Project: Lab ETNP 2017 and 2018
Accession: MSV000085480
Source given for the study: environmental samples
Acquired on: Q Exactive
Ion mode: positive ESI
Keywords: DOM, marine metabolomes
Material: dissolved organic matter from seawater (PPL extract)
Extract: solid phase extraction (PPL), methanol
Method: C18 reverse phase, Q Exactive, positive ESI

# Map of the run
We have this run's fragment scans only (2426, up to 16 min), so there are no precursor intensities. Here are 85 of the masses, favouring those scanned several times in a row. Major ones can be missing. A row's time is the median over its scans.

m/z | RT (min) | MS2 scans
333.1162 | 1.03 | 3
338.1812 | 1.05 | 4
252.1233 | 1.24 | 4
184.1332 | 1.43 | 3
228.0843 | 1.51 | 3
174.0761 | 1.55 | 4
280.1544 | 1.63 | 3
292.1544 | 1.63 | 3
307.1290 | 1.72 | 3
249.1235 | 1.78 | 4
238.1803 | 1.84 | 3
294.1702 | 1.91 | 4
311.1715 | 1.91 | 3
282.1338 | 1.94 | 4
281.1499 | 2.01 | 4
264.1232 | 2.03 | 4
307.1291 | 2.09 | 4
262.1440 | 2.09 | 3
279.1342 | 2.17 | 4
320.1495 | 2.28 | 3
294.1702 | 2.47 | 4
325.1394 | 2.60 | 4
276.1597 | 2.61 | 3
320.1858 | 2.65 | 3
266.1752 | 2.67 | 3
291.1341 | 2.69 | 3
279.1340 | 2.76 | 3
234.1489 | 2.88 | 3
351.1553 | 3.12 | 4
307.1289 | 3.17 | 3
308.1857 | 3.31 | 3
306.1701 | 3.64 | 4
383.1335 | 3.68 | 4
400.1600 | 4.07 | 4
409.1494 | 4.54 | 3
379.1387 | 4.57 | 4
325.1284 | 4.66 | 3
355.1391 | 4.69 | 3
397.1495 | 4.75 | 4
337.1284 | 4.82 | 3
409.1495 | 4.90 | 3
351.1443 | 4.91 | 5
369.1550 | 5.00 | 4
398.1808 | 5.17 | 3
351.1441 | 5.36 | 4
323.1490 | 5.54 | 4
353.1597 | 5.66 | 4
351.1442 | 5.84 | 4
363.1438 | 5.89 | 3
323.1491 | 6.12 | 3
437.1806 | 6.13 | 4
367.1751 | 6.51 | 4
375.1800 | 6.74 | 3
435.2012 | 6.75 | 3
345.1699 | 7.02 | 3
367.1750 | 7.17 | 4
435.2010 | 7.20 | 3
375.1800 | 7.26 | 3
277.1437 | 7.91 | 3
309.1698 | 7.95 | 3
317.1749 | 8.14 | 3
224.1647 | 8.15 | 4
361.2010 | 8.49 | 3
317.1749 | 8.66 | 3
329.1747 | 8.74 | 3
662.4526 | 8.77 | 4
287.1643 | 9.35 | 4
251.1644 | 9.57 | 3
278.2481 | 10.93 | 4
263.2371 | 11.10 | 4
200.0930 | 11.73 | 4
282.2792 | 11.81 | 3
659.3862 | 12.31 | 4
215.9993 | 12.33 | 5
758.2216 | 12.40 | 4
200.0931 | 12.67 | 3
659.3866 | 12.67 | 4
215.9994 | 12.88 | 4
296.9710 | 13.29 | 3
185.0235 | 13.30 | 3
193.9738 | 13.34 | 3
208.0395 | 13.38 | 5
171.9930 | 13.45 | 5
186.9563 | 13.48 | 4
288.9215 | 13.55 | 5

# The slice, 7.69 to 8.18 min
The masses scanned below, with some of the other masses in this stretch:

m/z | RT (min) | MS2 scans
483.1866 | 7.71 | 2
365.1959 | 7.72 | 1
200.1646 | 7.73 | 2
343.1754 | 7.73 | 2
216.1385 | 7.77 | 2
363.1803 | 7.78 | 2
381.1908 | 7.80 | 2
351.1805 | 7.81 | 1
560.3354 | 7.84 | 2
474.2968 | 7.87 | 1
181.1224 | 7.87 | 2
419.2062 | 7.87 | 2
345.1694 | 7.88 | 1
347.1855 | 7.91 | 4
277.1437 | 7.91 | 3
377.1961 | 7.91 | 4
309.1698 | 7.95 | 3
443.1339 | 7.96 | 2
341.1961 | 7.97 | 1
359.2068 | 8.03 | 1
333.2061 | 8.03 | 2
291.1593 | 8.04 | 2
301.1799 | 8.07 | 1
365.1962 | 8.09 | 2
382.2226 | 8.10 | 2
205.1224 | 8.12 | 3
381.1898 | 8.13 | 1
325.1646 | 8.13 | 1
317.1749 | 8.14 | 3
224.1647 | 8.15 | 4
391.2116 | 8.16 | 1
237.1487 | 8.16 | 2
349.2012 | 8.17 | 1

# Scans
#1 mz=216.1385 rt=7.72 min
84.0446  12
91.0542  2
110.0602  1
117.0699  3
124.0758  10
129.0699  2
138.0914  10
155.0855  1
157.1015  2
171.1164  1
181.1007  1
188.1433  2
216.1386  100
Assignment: C14H18NO+; most likely C14H17NO as [M+H]+. No structure assigned. (p = 0.87).
Ranked candidates for C14H17NO [M+H]+:
  45% 5-benzyl-1,2,5,6,7,8-hexahydropyrrolizin-3-one, O=C1CCC2CCC(Cc3ccccc3)N12
  55% other
Assigned peaks:
  m/z 84.0446 C4H6NO+ (loss of C10H12)
  m/z 91.0542 C7H7+ (loss of C7H11NO)
  m/z 110.0602 C6H8NO+ (loss of C8H10)
  m/z 117.0699 C9H9+ (loss of C5H9NO)
  m/z 124.0758 C7H10NO+ (loss of C7H8)
  m/z 129.0699 C10H9+ (loss of C4H9NO)
  m/z 138.0914 C8H12NO+ (loss of C6H6)
  m/z 155.0855 C12H11+ (loss of C2H7NO)
  m/z 157.1015 C12H13+ (loss of C2H5NO)
  m/z 171.1164 C13H15+ (loss of CH3NO)
  m/z 181.1007 C14H13+ (loss of H2O + NH3)
  m/z 188.1433 C13H18N+ (loss of CO)
  m/z 216.1386 C14H18NO+ (precursor)

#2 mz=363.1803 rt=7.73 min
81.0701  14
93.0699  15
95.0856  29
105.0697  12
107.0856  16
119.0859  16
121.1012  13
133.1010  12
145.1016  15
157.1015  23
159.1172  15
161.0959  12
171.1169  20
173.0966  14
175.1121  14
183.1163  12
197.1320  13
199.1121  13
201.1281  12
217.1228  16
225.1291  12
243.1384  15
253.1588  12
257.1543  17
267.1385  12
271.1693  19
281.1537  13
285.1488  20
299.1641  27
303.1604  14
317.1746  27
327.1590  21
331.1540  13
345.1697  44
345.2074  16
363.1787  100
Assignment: Composition C20H27O6+; not identified further. (p = 1.00).
Assigned peaks:
  m/z 81.0701 C6H9+
  m/z 93.0699 C7H9+
  m/z 95.0856 C7H11+
  m/z 105.0697 C8H9+
  m/z 107.0856 C8H11+
  m/z 119.0859 C9H11+
  m/z 121.1012 C9H13+
  m/z 133.1010 C10H13+
  m/z 157.1015 C12H13+
  m/z 159.1172 C12H15+
  m/z 161.0959 C11H13O+
  m/z 171.1169 C13H15+ (loss of C7H12O6)
  m/z 173.0966 C12H13O+ (loss of C8H14O5)
  m/z 175.1121 C12H15O+ (loss of C8H12O5)
  m/z 183.1163 C14H15+ (loss of C6H12O6)
  m/z 197.1320 C15H17+ (loss of C5H10O6)
  m/z 199.1121 C14H15O+ (loss of C6H12O5)
  m/z 201.1281 C14H17O+ (loss of C6H10O5)
  m/z 217.1228 C14H17O2+ (loss of C6H10O4)
  m/z 243.1384 C16H19O2+ (loss of C4H8O4)
  m/z 253.1588 C18H21O+ (loss of C2H6O5)
  m/z 257.1543 C17H21O2+ (loss of C3H6O4)
  m/z 267.1385 C18H19O2+
  m/z 271.1693 C18H23O2+ (loss of C2H4O4)
  m/z 281.1537 C19H21O2+
  m/z 285.1488 C18H21O3+ (loss of C2H6O3)
  m/z 299.1641 C19H23O3+ (loss of CH2O2 + H2O)
  m/z 317.1746 C19H25O4+ (loss of CH2O2)
  m/z 327.1590 C20H23O4+ (loss of 2 H2O)
  m/z 331.1540 C19H23O5+ (loss of CH4O)
  m/z 345.1697 C20H25O5+ (loss of H2O)
  m/z 363.1787 C20H27O6+ (precursor)

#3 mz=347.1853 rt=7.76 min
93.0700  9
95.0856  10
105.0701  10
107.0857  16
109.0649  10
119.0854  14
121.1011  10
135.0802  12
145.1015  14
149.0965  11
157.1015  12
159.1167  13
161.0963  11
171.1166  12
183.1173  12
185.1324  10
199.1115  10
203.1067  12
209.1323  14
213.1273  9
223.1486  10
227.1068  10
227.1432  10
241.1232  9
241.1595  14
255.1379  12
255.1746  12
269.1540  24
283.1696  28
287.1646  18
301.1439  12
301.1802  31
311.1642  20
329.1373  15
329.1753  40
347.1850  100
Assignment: Composition C20H27O5+; not identified further. (p = 1.00).
Assigned peaks:
  m/z 93.0700 C7H9+
  m/z 95.0856 C7H11+
  m/z 105.0701 C8H9+
  m/z 107.0857 C8H11+
  m/z 109.0649 C7H9O+
  m/z 119.0854 C9H11+
  m/z 121.1011 C9H13+
  m/z 135.0802 C9H11O+
  m/z 149.0965 C10H13O+ (loss of C10H14O4)
  m/z 157.1015 C12H13+ (loss of C8H14O5)
  m/z 159.1167 C12H15+ (loss of C8H12O5)
  m/z 161.0963 C11H13O+ (loss of C9H14O4)
  m/z 171.1166 C13H15+ (loss of C7H12O5)
  m/z 183.1173 C14H15+ (loss of C6H12O5)
  m/z 185.1324 C14H17+ (loss of C6H10O5)
  m/z 199.1115 C14H15O+ (loss of C6H12O4)
  m/z 203.1067 C13H15O2+ (loss of C7H12O3)
  m/z 209.1323 C16H17+ (loss of C4H10O5)
  m/z 213.1273 C15H17O+ (loss of C5H10O4)
  m/z 223.1486 C17H19+ (loss of C3H8O5)
  m/z 227.1068 C15H15O2+ (loss of C5H12O3)
  m/z 227.1432 C16H19O+ (loss of C4H8O4)
  m/z 241.1232 C16H17O2+ (loss of C4H10O3)
  m/z 241.1595 C17H21O+ (loss of C3H6O4)
  m/z 255.1379 C17H19O2+ (loss of C3H8O3)
  m/z 255.1746 C18H23O+ (loss of C2H4O4)
  m/z 269.1540 C18H21O2+ (loss of C2H6O3)
  m/z 283.1696 C19H23O2+ (loss of CH2O2 + H2O)
  m/z 287.1646 C18H23O3+ (loss of C2H4O2)
  m/z 301.1439 C18H21O4+ (loss of C2H6O)
  m/z 301.1802 C19H25O3+ (loss of CH2O2)
  m/z 311.1642 C20H23O3+ (loss of 2 H2O)
  m/z 329.1753 C20H25O4+ (loss of H2O)
  m/z 347.1850 C20H27O5+ (precursor)

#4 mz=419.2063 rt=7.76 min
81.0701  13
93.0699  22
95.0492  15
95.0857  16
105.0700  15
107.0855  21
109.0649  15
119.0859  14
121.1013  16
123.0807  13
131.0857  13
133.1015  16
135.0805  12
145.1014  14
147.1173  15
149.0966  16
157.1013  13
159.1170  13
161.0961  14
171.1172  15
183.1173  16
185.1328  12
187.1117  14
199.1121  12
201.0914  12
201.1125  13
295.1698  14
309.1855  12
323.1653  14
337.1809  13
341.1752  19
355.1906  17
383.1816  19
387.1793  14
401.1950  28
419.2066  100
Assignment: C23H31O7+; most likely C23H30O7 as [M+H]+. No structure assigned. (p = 0.83).
Assigned peaks:
  m/z 81.0701 C6H9+
  m/z 93.0699 C7H9+
  m/z 95.0492 C6H7O+
  m/z 95.0857 C7H11+
  m/z 105.0700 C8H9+
  m/z 107.0855 C8H11+
  m/z 109.0649 C7H9O+
  m/z 119.0859 C9H11+
  m/z 121.1013 C9H13+
  m/z 123.0807 C8H11O+
  m/z 131.0857 C10H11+
  m/z 133.1015 C10H13+
  m/z 135.0805 C9H11O+
  m/z 147.1173 C11H15+
  m/z 149.0966 C10H13O+
  m/z 157.1013 C12H13+
  m/z 159.1170 C12H15+
  m/z 161.0961 C11H13O+
  m/z 171.1172 C13H15+
  m/z 183.1173 C14H15+
  m/z 185.1328 C14H17+
  m/z 187.1117 C13H15O+
  m/z 199.1121 C14H15O+
  m/z 201.0914 C13H13O2+
  m/z 201.1125 C10H17O4+
  m/z 295.1698 C20H23O2+ (loss of C3H8O5)
  m/z 309.1855 C21H25O2+ (loss of C2H6O5)
  m/z 323.1653 C21H23O3+
  m/z 337.1809 C22H25O3+
  m/z 341.1752 C21H25O4+ (loss of C2H6O3)
  m/z 355.1906 C22H27O4+ (loss of CH2O2 + H2O)
  m/z 387.1793 C22H27O6+ (loss of CH4O)
  m/z 401.1950 C23H29O6+ (loss of H2O)
  m/z 419.2066 C23H31O7+ (precursor)

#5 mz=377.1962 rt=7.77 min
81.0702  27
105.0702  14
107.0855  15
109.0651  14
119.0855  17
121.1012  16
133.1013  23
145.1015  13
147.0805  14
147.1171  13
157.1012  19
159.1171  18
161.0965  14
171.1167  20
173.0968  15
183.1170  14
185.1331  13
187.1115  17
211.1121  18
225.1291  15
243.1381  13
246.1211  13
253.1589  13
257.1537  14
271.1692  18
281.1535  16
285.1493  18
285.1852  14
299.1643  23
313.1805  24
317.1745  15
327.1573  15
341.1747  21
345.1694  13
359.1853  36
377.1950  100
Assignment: C21H29O6+; most likely C21H28O6 as [M+H]+. No structure assigned. (p = 0.92).
Assigned peaks:
  m/z 81.0702 C6H9+
  m/z 105.0702 C8H9+
  m/z 107.0855 C8H11+
  m/z 109.0651 C7H9O+
  m/z 119.0855 C9H11+
  m/z 121.1012 C9H13+
  m/z 133.1013 C10H13+
  m/z 147.0805 C10H11O+
  m/z 147.1171 C11H15+
  m/z 157.1012 C12H13+
  m/z 159.1171 C12H15+
  m/z 161.0965 C11H13O+
  m/z 171.1167 C13H15+
  m/z 173.0968 C12H13O+
  m/z 183.1170 C14H15+ (loss of C7H14O6)
  m/z 185.1331 C14H17+ (loss of C7H12O6)
  m/z 187.1115 C13H15O+ (loss of C8H14O5)
  m/z 211.1121 C15H15O+ (loss of C6H14O5)
  m/z 243.1381 C16H19O2+ (loss of C5H10O4)
  m/z 253.1589 C18H21O+ (loss of C3H8O5)
  m/z 257.1537 C17H21O2+ (loss of C4H8O4)
  m/z 271.1692 C18H23O2+ (loss of C3H6O4)
  m/z 281.1535 C19H21O2+
  m/z 285.1493 C18H21O3+ (loss of C3H8O3)
  m/z 285.1852 C19H25O2+ (loss of C2H4O4)
  m/z 299.1643 C19H23O3+ (loss of C2H6O3)
  m/z 313.1805 C20H25O3+ (loss of CH2O2 + H2O)
  m/z 317.1745 C19H25O4+ (loss of C2H4O2)
  m/z 341.1747 C21H25O4+ (loss of 2 H2O)
  m/z 345.1694 C20H25O5+ (loss of CH4O)
  m/z 359.1853 C21H27O5+ (loss of H2O)
  m/z 377.1950 C21H29O6+ (precursor)

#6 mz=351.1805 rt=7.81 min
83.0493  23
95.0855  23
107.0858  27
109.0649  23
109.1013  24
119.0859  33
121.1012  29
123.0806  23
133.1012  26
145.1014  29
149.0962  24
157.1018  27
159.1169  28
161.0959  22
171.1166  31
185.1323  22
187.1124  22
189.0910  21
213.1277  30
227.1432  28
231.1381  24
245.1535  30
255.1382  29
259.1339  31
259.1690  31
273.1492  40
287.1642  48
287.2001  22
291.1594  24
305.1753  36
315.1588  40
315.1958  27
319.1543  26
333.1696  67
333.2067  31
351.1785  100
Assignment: C19H27O6+; most likely C19H26O6 as [M+H]+. No structure assigned. (p = 0.86).
Assigned peaks:
  m/z 83.0493 C5H7O+
  m/z 95.0855 C7H11+
  m/z 107.0858 C8H11+
  m/z 109.0649 C7H9O+
  m/z 109.1013 C8H13+
  m/z 119.0859 C9H11+
  m/z 121.1012 C9H13+
  m/z 123.0806 C8H11O+
  m/z 133.1012 C10H13+
  m/z 149.0962 C10H13O+
  m/z 157.1018 C12H13+ (loss of C7H14O6)
  m/z 159.1169 C12H15+ (loss of C7H12O6)
  m/z 161.0959 C11H13O+ (loss of C8H14O5)
  m/z 171.1166 C13H15+ (loss of C6H12O6)
  m/z 185.1323 C14H17+ (loss of C5H10O6)
  m/z 187.1124 C13H15O+ (loss of C6H12O5)
  m/z 189.0910 C12H13O2+ (loss of C7H14O4)
  m/z 213.1277 C15H17O+ (loss of C4H10O5)
  m/z 227.1432 C16H19O+ (loss of C3H8O5)
  m/z 231.1381 C15H19O2+ (loss of C4H8O4)
  m/z 245.1535 C16H21O2+ (loss of C3H6O4)
  m/z 255.1382 C17H19O2+
  m/z 259.1339 C16H19O3+ (loss of C3H8O3)
  m/z 259.1690 C17H23O2+ (loss of C2H4O4)
  m/z 273.1492 C17H21O3+ (loss of C2H6O3)
  m/z 287.1642 C18H23O3+ (loss of CH2O2 + H2O)
  m/z 291.1594 C17H23O4+ (loss of C2H4O2)
  m/z 305.1753 C18H25O4+ (loss of CH2O2)
  m/z 315.1588 C19H23O4+ (loss of 2 H2O)
  m/z 319.1543 C18H23O5+ (loss of CH4O)
  m/z 333.1696 C19H25O5+ (loss of H2O)
  m/z 351.1785 C19H27O6+ (precursor)

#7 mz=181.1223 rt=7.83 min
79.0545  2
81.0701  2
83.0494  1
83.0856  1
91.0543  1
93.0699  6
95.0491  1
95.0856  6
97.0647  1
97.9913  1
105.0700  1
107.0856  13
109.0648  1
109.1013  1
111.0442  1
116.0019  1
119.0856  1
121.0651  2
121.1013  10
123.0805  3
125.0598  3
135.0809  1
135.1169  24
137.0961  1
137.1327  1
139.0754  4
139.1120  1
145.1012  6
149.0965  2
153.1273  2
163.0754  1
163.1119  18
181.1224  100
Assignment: [M+H]+, C11H16O2, CC1(C)CCCC2(C)OC(=O)C=C12, Dihydroactinidiolide [level 2]. Compound class: Organoheterocyclic compounds / Benzofurans.
Assigned peaks:
  m/z 79.0545 C6H7+ (loss of C5H10O2)
  m/z 81.0701 C6H9+ (loss of C5H8O2)
  m/z 83.0856 C6H11+ (loss of C5H6O2)
  m/z 91.0543 C7H7+ (loss of C4H10O2)
  m/z 93.0699 C7H9+ (loss of C4H8O2)
  m/z 95.0856 C7H11+ (loss of C4H6O2)
  m/z 97.0647 C6H9O+ (loss of C5H8O)
  m/z 105.0700 C8H9+ (loss of C3H8O2)
  m/z 107.0856 C8H11+ (loss of C3H6O2)
  m/z 109.1013 C8H13+ (loss of C3H4O2)
  m/z 111.0442 C6H7O2+ (loss of C5H10)
  m/z 119.0856 C9H11+ (loss of C2H6O2)
  m/z 121.0651 C8H9O+ (loss of C3H8O)
  m/z 121.1013 C9H13+ (loss of C2H4O2)
  m/z 123.0805 C8H11O+ (loss of C3H6O)
  m/z 125.0598 C7H9O2+ (loss of C4H8)
  m/z 135.1169 C10H15+ (loss of CH2O2)
  m/z 137.1327 C10H17+ (loss of CO2)
  m/z 139.0754 C8H11O2+ (loss of C3H6)
  m/z 153.1273 C10H17O+ (loss of CO)
  m/z 163.1119 C11H15O+ (loss of H2O)
  m/z 181.1224 C11H17O2+ (precursor)

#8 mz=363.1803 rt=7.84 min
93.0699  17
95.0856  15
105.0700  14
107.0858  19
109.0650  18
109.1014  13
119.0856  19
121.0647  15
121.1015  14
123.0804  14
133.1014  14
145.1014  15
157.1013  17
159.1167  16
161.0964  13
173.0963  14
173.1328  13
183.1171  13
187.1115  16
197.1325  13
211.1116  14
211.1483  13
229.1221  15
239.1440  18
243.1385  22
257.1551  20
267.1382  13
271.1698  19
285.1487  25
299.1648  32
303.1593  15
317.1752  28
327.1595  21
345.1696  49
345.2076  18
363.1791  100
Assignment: Composition C20H27O6+; not identified further. (p = 1.00).
Assigned peaks:
  m/z 93.0699 C7H9+
  m/z 95.0856 C7H11+
  m/z 105.0700 C8H9+
  m/z 107.0858 C8H11+
  m/z 109.0650 C7H9O+
  m/z 109.1014 C8H13+
  m/z 119.0856 C9H11+
  m/z 121.0647 C8H9O+
  m/z 121.1015 C9H13+
  m/z 123.0804 C8H11O+
  m/z 133.1014 C10H13+
  m/z 157.1013 C12H13+
  m/z 159.1167 C12H15+
  m/z 161.0964 C11H13O+
  m/z 173.0963 C12H13O+ (loss of C8H14O5)
  m/z 173.1328 C13H17+ (loss of C7H10O6)
  m/z 183.1171 C14H15+ (loss of C6H12O6)
  m/z 187.1115 C13H15O+ (loss of C7H12O5)
  m/z 197.1325 C15H17+ (loss of C5H10O6)
  m/z 211.1116 C15H15O+ (loss of C5H12O5)
  m/z 211.1483 C16H19+ (loss of C4H8O6)
  m/z 229.1221 C15H17O2+ (loss of C5H10O4)
  m/z 239.1440 C17H19O+ (loss of C3H8O5)
  m/z 243.1385 C16H19O2+ (loss of C4H8O4)
  m/z 267.1382 C18H19O2+
  m/z 271.1698 C18H23O2+ (loss of C2H4O4)
  m/z 285.1487 C18H21O3+ (loss of C2H6O3)
  m/z 299.1648 C19H23O3+ (loss of CH2O2 + H2O)
  m/z 303.1593 C18H23O4+ (loss of C2H4O2)
  m/z 317.1752 C19H25O4+ (loss of CH2O2)
  m/z 327.1595 C20H23O4+ (loss of 2 H2O)
  m/z 345.1696 C20H25O5+ (loss of H2O)
  m/z 363.1791 C20H27O6+ (precursor)

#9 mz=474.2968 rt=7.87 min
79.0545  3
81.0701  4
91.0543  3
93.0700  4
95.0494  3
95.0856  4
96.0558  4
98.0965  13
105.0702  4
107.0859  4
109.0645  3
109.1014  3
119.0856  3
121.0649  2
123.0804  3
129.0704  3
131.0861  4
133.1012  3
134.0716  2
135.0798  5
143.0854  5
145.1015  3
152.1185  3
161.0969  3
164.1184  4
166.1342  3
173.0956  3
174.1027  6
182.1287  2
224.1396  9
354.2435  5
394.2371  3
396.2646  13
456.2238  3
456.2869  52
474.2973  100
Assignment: Composition C26H40N3O5+; not identified further. (p = 0.96).
Assigned peaks:
  m/z 79.0545 C6H7+
  m/z 81.0701 C6H9+
  m/z 91.0543 C7H7+
  m/z 93.0700 C7H9+
  m/z 95.0494 C6H7O+
  m/z 95.0856 C7H11+
  m/z 96.0558 C4H6N3+
  m/z 98.0965 C6H12N+
  m/z 105.0702 C8H9+
  m/z 107.0859 C8H11+
  m/z 109.0645 C7H9O+
  m/z 109.1014 C8H13+
  m/z 119.0856 C9H11+
  m/z 121.0649 C8H9O+
  m/z 123.0804 C8H11O+
  m/z 129.0704 C10H9+
  m/z 131.0861 C10H11+
  m/z 133.1012 C10H13+
  m/z 134.0716 C7H8N3+
  m/z 135.0798 C9H11O+
  m/z 143.0854 C11H11+
  m/z 152.1185 C8H14N3+
  m/z 161.0969 C11H13O+
  m/z 164.1184 C9H14N3+
  m/z 166.1342 C9H16N3+
  m/z 173.0956 C12H13O+
  m/z 174.1027 C10H12N3+
  m/z 182.1287 C9H16N3O+
  m/z 224.1396 C11H18N3O2+
  m/z 354.2435 C23H32NO2+ (loss of C3H8N2O3)
  m/z 394.2371 C25H32NO3+
  m/z 396.2646 C24H34N3O2+ (loss of C2H6O3)
  m/z 456.2869 C26H38N3O4+ (loss of H2O)
  m/z 474.2973 C26H40N3O5+ (precursor)

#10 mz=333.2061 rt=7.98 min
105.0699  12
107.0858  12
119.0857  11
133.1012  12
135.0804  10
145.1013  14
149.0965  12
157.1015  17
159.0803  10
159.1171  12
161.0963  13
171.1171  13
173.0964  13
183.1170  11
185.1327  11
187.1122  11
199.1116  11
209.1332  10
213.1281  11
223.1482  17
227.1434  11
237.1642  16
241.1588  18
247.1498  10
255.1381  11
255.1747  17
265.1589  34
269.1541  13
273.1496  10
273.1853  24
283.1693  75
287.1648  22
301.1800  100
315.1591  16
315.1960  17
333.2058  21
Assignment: Composition C20H29O4+; not identified further. (p = 1.00).
Assigned peaks:
  m/z 105.0699 C8H9+
  m/z 107.0858 C8H11+
  m/z 119.0857 C9H11+
  m/z 133.1012 C10H13+
  m/z 135.0804 C9H11O+ (loss of C11H18O3)
  m/z 149.0965 C10H13O+ (loss of C10H16O3)
  m/z 157.1015 C12H13+ (loss of C8H16O4)
  m/z 159.0803 C11H11O+ (loss of C9H18O3)
  m/z 159.1171 C12H15+ (loss of C8H14O4)
  m/z 161.0963 C11H13O+ (loss of C9H16O3)
  m/z 171.1171 C13H15+ (loss of C7H14O4)
  m/z 173.0964 C12H13O+ (loss of C8H16O3)
  m/z 183.1170 C14H15+ (loss of C6H14O4)
  m/z 185.1327 C14H17+ (loss of C6H12O4)
  m/z 187.1122 C13H15O+ (loss of C7H14O3)
  m/z 199.1116 C14H15O+ (loss of C6H14O3)
  m/z 213.1281 C15H17O+ (loss of C5H12O3)
  m/z 223.1482 C17H19+
  m/z 227.1434 C16H19O+ (loss of C4H10O3)
  m/z 237.1642 C18H21+
  m/z 241.1588 C17H21O+ (loss of C3H8O3)
  m/z 255.1381 C17H19O2+
  m/z 255.1747 C18H23O+ (loss of C2H6O3)
  m/z 265.1589 C19H21O+
  m/z 269.1541 C18H21O2+
  m/z 273.1496 C17H21O3+ (loss of C3H8O)
  m/z 273.1853 C18H25O2+ (loss of C2H4O2)
  m/z 283.1693 C19H23O2+
  m/z 287.1648 C18H23O3+ (loss of C2H6O)
  m/z 301.1800 C19H25O3+ (loss of CH4O)
  m/z 315.1960 C20H27O3+ (loss of H2O)
  m/z 333.2058 C20H29O4+ (precursor)

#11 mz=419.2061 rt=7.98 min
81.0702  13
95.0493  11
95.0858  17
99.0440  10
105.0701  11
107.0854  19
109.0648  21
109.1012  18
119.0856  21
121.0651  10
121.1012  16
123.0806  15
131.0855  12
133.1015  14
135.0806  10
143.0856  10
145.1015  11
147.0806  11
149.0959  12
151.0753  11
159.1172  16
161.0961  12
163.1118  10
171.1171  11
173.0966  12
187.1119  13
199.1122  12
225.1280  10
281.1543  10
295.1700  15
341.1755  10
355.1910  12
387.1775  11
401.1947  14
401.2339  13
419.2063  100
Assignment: Composition C23H31O7+; not identified further. (p = 1.00).
Assigned peaks:
  m/z 81.0702 C6H9+
  m/z 95.0493 C6H7O+
  m/z 95.0858 C7H11+
  m/z 99.0440 C5H7O2+
  m/z 105.0701 C8H9+
  m/z 107.0854 C8H11+
  m/z 109.0648 C7H9O+
  m/z 109.1012 C8H13+
  m/z 119.0856 C9H11+
  m/z 121.0651 C8H9O+
  m/z 121.1012 C9H13+
  m/z 123.0806 C8H11O+
  m/z 131.0855 C10H11+
  m/z 133.1015 C10H13+
  m/z 135.0806 C9H11O+
  m/z 143.0856 C11H11+
  m/z 147.0806 C10H11O+
  m/z 149.0959 C10H13O+
  m/z 151.0753 C9H11O2+
  m/z 159.1172 C12H15+
  m/z 161.0961 C11H13O+
  m/z 163.1118 C11H15O+
  m/z 171.1171 C13H15+
  m/z 173.0966 C12H13O+
  m/z 187.1119 C13H15O+
  m/z 199.1122 C14H15O+
  m/z 225.1280 C16H17O+ (loss of C7H14O6)
  m/z 281.1543 C19H21O2+ (loss of C4H10O5)
  m/z 295.1700 C20H23O2+ (loss of C3H8O5)
  m/z 341.1755 C21H25O4+ (loss of C2H6O3)
  m/z 355.1910 C22H27O4+ (loss of CH2O2 + H2O)
  m/z 419.2063 C23H31O7+ (precursor)

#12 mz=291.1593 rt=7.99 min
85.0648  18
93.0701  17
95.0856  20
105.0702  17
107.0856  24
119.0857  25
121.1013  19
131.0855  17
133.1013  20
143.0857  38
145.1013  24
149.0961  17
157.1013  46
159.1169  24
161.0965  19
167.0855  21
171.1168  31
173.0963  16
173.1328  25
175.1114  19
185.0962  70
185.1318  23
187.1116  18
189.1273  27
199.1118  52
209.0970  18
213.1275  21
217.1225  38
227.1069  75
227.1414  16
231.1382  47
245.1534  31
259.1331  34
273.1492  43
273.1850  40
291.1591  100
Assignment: Composition C17H23O4+; not identified further. (p = 1.00).
Assigned peaks:
  m/z 85.0648 C5H9O+
  m/z 93.0701 C7H9+ (loss of C10H14O4)
  m/z 95.0856 C7H11+ (loss of C10H12O4)
  m/z 105.0702 C8H9+ (loss of C9H14O4)
  m/z 107.0856 C8H11+ (loss of C9H12O4)
  m/z 119.0857 C9H11+ (loss of C8H12O4)
  m/z 121.1013 C9H13+ (loss of C8H10O4)
  m/z 131.0855 C10H11+ (loss of C7H12O4)
  m/z 133.1013 C10H13+ (loss of C7H10O4)
  m/z 143.0857 C11H11+ (loss of C6H12O4)
  m/z 149.0961 C10H13O+ (loss of C7H10O3)
  m/z 157.1013 C12H13+ (loss of C5H10O4)
  m/z 159.1169 C12H15+ (loss of C5H8O4)
  m/z 161.0965 C11H13O+ (loss of C6H10O3)
  m/z 171.1168 C13H15+ (loss of C4H8O4)
  m/z 173.0963 C12H13O+ (loss of C5H10O3)
  m/z 173.1328 C13H17+ (loss of C4H6O4)
  m/z 175.1114 C12H15O+ (loss of C5H8O3)
  m/z 185.0962 C13H13O+ (loss of C4H10O3)
  m/z 185.1318 C14H17+ (loss of C3H6O4)
  m/z 187.1116 C13H15O+ (loss of C4H8O3)
  m/z 189.1273 C13H17O+ (loss of C4H6O3)
  m/z 199.1118 C14H15O+ (loss of C3H8O3)
  m/z 209.0970 C15H13O+
  m/z 213.1275 C15H17O+ (loss of C2H6O3)
  m/z 217.1225 C14H17O2+ (loss of C3H6O2)
  m/z 227.1069 C15H15O2+
  m/z 231.1382 C15H19O2+ (loss of C2H4O2)
  m/z 245.1534 C16H21O2+ (loss of CH2O2)
  m/z 259.1331 C16H19O3+ (loss of CH4O)
  m/z 273.1492 C17H21O3+ (loss of H2O)
  m/z 291.1591 C17H23O4+ (precursor)

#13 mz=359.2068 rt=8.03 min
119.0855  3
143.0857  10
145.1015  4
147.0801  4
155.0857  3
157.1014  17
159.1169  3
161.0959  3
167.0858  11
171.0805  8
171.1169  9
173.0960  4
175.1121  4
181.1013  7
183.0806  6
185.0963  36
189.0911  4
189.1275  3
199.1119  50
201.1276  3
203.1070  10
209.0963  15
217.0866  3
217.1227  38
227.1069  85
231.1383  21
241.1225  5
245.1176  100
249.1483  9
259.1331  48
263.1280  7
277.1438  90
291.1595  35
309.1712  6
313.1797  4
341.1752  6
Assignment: C18H31O7+; most likely C18H30O7 as [M+H]+. No structure assigned. (p = 0.94).
Assigned peaks:
  m/z 143.0857 C11H11+
  m/z 147.0801 C10H11O+
  m/z 157.1014 C12H13+
  m/z 167.0858 C13H11+
  m/z 171.0805 C12H11O+
  m/z 171.1169 C13H15+
  m/z 173.0960 C12H13O+
  m/z 181.1013 C14H13+
  m/z 183.0806 C13H11O+
  m/z 185.0963 C13H13O+
  m/z 227.1069 C15H15O2+
  m/z 231.1383 C15H19O2+
  m/z 241.1225 C16H17O2+
  m/z 245.1176 C15H17O3+
  m/z 249.1483 C15H21O3+
  m/z 259.1331 C16H19O3+
  m/z 263.1280 C15H19O4+
  m/z 277.1438 C16H21O4+
  m/z 291.1595 C17H23O4+

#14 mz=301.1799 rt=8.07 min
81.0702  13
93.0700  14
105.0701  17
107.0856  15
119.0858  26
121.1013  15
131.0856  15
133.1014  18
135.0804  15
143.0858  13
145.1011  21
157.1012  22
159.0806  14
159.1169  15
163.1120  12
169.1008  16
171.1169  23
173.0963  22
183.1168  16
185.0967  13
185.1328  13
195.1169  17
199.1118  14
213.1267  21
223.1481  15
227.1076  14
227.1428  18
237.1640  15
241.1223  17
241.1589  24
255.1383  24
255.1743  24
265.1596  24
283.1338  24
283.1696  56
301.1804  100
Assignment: Composition C19H25O3+; not identified further. (p = 1.00).
Assigned peaks:
  m/z 81.0702 C6H9+
  m/z 93.0700 C7H9+
  m/z 105.0701 C8H9+ (loss of C11H16O3)
  m/z 107.0856 C8H11+ (loss of C11H14O3)
  m/z 119.0858 C9H11+ (loss of C10H14O3)
  m/z 121.1013 C9H13+ (loss of C10H12O3)
  m/z 131.0856 C10H11+ (loss of C9H14O3)
  m/z 133.1014 C10H13+ (loss of C9H12O3)
  m/z 135.0804 C9H11O+ (loss of C10H14O2)
  m/z 143.0858 C11H11+ (loss of C8H14O3)
  m/z 157.1012 C12H13+ (loss of C7H12O3)
  m/z 159.0806 C11H11O+ (loss of C8H14O2)
  m/z 159.1169 C12H15+ (loss of C7H10O3)
  m/z 163.1120 C11H15O+ (loss of C8H10O2)
  m/z 169.1008 C13H13+ (loss of C6H12O3)
  m/z 171.1169 C13H15+ (loss of C6H10O3)
  m/z 173.0963 C12H13O+ (loss of C7H12O2)
  m/z 183.1168 C14H15+ (loss of C5H10O3)
  m/z 185.0967 C13H13O+ (loss of C6H12O2)
  m/z 185.1328 C14H17+ (loss of C5H8O3)
  m/z 195.1169 C15H15+ (loss of C4H10O3)
  m/z 199.1118 C14H15O+ (loss of C5H10O2)
  m/z 213.1267 C15H17O+ (loss of C4H8O2)
  m/z 223.1481 C17H19+ (loss of C2H6O3)
  m/z 227.1076 C15H15O2+ (loss of C4H10O)
  m/z 227.1428 C16H19O+ (loss of C3H6O2)
  m/z 237.1640 C18H21+ (loss of CH2O2 + H2O)
  m/z 241.1223 C16H17O2+ (loss of C3H8O)
  m/z 241.1589 C17H21O+ (loss of C2H4O2)
  m/z 255.1383 C17H19O2+ (loss of C2H6O)
  m/z 255.1743 C18H23O+ (loss of CH2O2)
  m/z 265.1596 C19H21O+ (loss of 2 H2O)
  m/z 283.1696 C19H23O2+ (loss of H2O)
  m/z 301.1804 C19H25O3+ (precursor)

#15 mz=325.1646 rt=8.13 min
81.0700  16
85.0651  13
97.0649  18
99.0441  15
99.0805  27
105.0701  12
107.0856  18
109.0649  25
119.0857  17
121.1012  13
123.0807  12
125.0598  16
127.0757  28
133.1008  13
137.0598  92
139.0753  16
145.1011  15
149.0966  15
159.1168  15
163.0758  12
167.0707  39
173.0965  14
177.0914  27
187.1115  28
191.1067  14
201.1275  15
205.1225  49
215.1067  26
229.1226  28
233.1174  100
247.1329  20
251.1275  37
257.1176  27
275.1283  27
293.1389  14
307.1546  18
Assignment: C17H25O6+; most likely C17H24O6 as [M+H]+. No structure assigned. (p = 0.86).
Assigned peaks:
  m/z 81.0700 C6H9+
  m/z 85.0651 C5H9O+
  m/z 97.0649 C6H9O+
  m/z 99.0441 C5H7O2+
  m/z 99.0805 C6H11O+
  m/z 105.0701 C8H9+
  m/z 107.0856 C8H11+
  m/z 109.0649 C7H9O+
  m/z 119.0857 C9H11+
  m/z 121.1012 C9H13+
  m/z 123.0807 C8H11O+
  m/z 125.0598 C7H9O2+
  m/z 127.0757 C7H11O2+ (loss of C10H14O4)
  m/z 133.1008 C10H13+ (loss of C7H12O6)
  m/z 137.0598 C8H9O2+ (loss of C9H16O4)
  m/z 139.0753 C8H11O2+ (loss of C9H14O4)
  m/z 149.0966 C10H13O+ (loss of C7H12O5)
  m/z 159.1168 C12H15+ (loss of C5H10O6)
  m/z 163.0758 C10H11O2+ (loss of C7H14O4)
  m/z 167.0707 C9H11O3+ (loss of C8H14O3)
  m/z 173.0965 C12H13O+ (loss of C5H12O5)
  m/z 177.0914 C11H13O2+ (loss of C6H12O4)
  m/z 187.1115 C13H15O+ (loss of C4H10O5)
  m/z 191.1067 C12H15O2+ (loss of C5H10O4)
  m/z 201.1275 C14H17O+ (loss of C3H8O5)
  m/z 205.1225 C13H17O2+ (loss of C4H8O4)
  m/z 215.1067 C14H15O2+
  m/z 229.1226 C15H17O2+
  m/z 233.1174 C14H17O3+ (loss of C3H8O3)
  m/z 247.1329 C15H19O3+ (loss of C2H6O3)
  m/z 251.1275 C14H19O4+ (loss of C3H6O2)
  m/z 257.1176 C16H17O3+
  m/z 275.1283 C16H19O4+
  m/z 293.1389 C16H21O5+ (loss of CH4O)
  m/z 307.1546 C17H23O5+ (loss of H2O)

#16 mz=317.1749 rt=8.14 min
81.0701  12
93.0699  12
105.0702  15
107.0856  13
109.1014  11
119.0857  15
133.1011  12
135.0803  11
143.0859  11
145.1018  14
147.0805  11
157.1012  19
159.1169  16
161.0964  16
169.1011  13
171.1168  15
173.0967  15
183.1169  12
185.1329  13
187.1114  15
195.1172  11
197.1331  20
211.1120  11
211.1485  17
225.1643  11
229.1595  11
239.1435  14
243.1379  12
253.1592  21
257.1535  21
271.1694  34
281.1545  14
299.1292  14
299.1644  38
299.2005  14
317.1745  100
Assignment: Composition C19H25O4+; not identified further. (p = 1.00).
Assigned peaks:
  m/z 81.0701 C6H9+
  m/z 93.0699 C7H9+
  m/z 105.0702 C8H9+
  m/z 107.0856 C8H11+
  m/z 109.1014 C8H13+
  m/z 119.0857 C9H11+ (loss of C10H14O4)
  m/z 133.1011 C10H13+ (loss of C9H12O4)
  m/z 135.0803 C9H11O+ (loss of C10H14O3)
  m/z 143.0859 C11H11+ (loss of C8H14O4)
  m/z 147.0805 C10H11O+ (loss of C9H14O3)
  m/z 157.1012 C12H13+ (loss of C7H12O4)
  m/z 159.1169 C12H15+ (loss of C7H10O4)
  m/z 161.0964 C11H13O+ (loss of C8H12O3)
  m/z 169.1011 C13H13+ (loss of C6H12O4)
  m/z 171.1168 C13H15+ (loss of C6H10O4)
  m/z 173.0967 C12H13O+ (loss of C7H12O3)
  m/z 183.1169 C14H15+ (loss of C5H10O4)
  m/z 185.1329 C14H17+ (loss of C5H8O4)
  m/z 187.1114 C13H15O+ (loss of C6H10O3)
  m/z 195.1172 C15H15+ (loss of C4H10O4)
  m/z 197.1331 C15H17+ (loss of C4H8O4)
  m/z 211.1120 C15H15O+ (loss of C4H10O3)
  m/z 211.1485 C16H19+ (loss of C3H6O4)
  m/z 225.1643 C17H21+ (loss of C2H4O4)
  m/z 229.1595 C16H21O+ (loss of C3H4O3)
  m/z 239.1435 C17H19O+ (loss of C2H6O3)
  m/z 243.1379 C16H19O2+ (loss of C3H6O2)
  m/z 253.1592 C18H21O+ (loss of CH2O2 + H2O)
  m/z 257.1535 C17H21O2+ (loss of C2H4O2)
  m/z 271.1694 C18H23O2+ (loss of CH2O2)
  m/z 281.1545 C19H21O2+ (loss of 2 H2O)
  m/z 299.1644 C19H23O3+ (loss of H2O)
  m/z 317.1745 C19H25O4+ (precursor)

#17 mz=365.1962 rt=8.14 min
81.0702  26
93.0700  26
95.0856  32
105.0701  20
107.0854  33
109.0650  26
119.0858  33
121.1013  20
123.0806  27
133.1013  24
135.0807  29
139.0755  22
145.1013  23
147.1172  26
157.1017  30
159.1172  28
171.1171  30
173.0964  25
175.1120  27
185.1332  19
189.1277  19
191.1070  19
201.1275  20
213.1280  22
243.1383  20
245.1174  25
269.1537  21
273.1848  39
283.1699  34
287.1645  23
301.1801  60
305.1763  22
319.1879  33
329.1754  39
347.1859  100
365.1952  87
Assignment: Composition C20H29O6+; not identified further. (p = 1.00).
Assigned peaks:
  m/z 81.0702 C6H9+
  m/z 93.0700 C7H9+
  m/z 95.0856 C7H11+
  m/z 105.0701 C8H9+
  m/z 107.0854 C8H11+
  m/z 109.0650 C7H9O+
  m/z 119.0858 C9H11+
  m/z 121.1013 C9H13+
  m/z 123.0806 C8H11O+
  m/z 133.1013 C10H13+
  m/z 135.0807 C9H11O+
  m/z 139.0755 C8H11O2+
  m/z 147.1172 C11H15+
  m/z 157.1017 C12H13+
  m/z 159.1172 C12H15+
  m/z 171.1171 C13H15+ (loss of C7H14O6)
  m/z 173.0964 C12H13O+ (loss of C8H16O5)
  m/z 175.1120 C12H15O+ (loss of C8H14O5)
  m/z 185.1332 C14H17+ (loss of C6H12O6)
  m/z 189.1277 C13H17O+ (loss of C7H12O5)
  m/z 191.1070 C12H15O2+ (loss of C8H14O4)
  m/z 201.1275 C14H17O+ (loss of C6H12O5)
  m/z 213.1280 C15H17O+ (loss of C5H12O5)
  m/z 243.1383 C16H19O2+ (loss of C4H10O4)
  m/z 245.1174 C15H17O3+ (loss of C5H12O3)
  m/z 269.1537 C18H21O2+
  m/z 273.1848 C18H25O2+ (loss of C2H4O4)
  m/z 283.1699 C19H23O2+
  m/z 287.1645 C18H23O3+ (loss of C2H6O3)
  m/z 301.1801 C19H25O3+ (loss of CH2O2 + H2O)
  m/z 329.1754 C20H25O4+ (loss of 2 H2O)
  m/z 347.1859 C20H27O5+ (loss of H2O)
  m/z 365.1952 C20H29O6+ (precursor)

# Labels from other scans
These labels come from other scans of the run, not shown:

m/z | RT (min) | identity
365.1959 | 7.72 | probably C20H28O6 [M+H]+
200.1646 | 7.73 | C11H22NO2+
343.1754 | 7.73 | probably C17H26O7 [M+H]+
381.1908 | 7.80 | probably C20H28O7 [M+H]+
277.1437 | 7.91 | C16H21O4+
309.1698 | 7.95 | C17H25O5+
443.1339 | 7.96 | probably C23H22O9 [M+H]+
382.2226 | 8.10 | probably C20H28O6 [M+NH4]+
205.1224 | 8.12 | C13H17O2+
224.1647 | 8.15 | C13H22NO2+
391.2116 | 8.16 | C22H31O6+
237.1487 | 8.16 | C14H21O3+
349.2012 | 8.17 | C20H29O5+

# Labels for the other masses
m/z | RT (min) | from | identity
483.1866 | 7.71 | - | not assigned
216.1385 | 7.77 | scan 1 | probably C14H17NO [M+H]+
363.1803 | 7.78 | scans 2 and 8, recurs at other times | C20H27O6+ (perhaps background, or a peak's tail)
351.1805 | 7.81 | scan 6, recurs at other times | probably C19H26O6 [M+H]+ (perhaps background, or a peak's tail)
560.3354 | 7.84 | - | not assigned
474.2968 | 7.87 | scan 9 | C26H40N3O5+
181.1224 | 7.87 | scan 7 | putatively Dihydroactinidiolide, C11H16O2 [M+H]+
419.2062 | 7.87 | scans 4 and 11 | probably C23H30O7 [M+H]+
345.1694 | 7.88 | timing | probably [M+H-2H2O]+ of the molecule that gives 381.1908 (C20H28O7)
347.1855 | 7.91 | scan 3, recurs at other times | C20H27O5+ (perhaps background, or a peak's tail)
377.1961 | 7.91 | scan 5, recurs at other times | probably C21H28O6 [M+H]+ (perhaps background, or a peak's tail)
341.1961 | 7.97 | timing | probably [M+H-H2O]+ of the molecule that gives 359.2068 (C18H30O7)
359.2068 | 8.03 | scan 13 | probably C18H30O7 [M+H]+
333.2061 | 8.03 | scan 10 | C20H29O4+
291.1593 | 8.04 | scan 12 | C17H23O4+
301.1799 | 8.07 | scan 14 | C19H25O3+
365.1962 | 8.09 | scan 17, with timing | probably [M+H]+ of the molecule that gives 382.2226 (C20H28O6)
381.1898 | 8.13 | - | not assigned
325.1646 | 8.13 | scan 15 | probably C17H24O6 [M+H]+
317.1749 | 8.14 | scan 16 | C19H25O4+

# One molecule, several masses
- At 7.80 min, 2 masses probably come from one molecule, C20H28O7: 381.1908 [M+H]+ and 345.1694 [M+H-2H2O]+.
- At 8.03 min, 2 masses probably come from one molecule, C18H30O7: 359.2068 [M+H]+ and 341.1961 [M+H-H2O]+.
- At 8.10 min, 2 masses probably come from one molecule, C20H28O6: 382.2226 [M+NH4]+ and 365.1962 [M+H]+.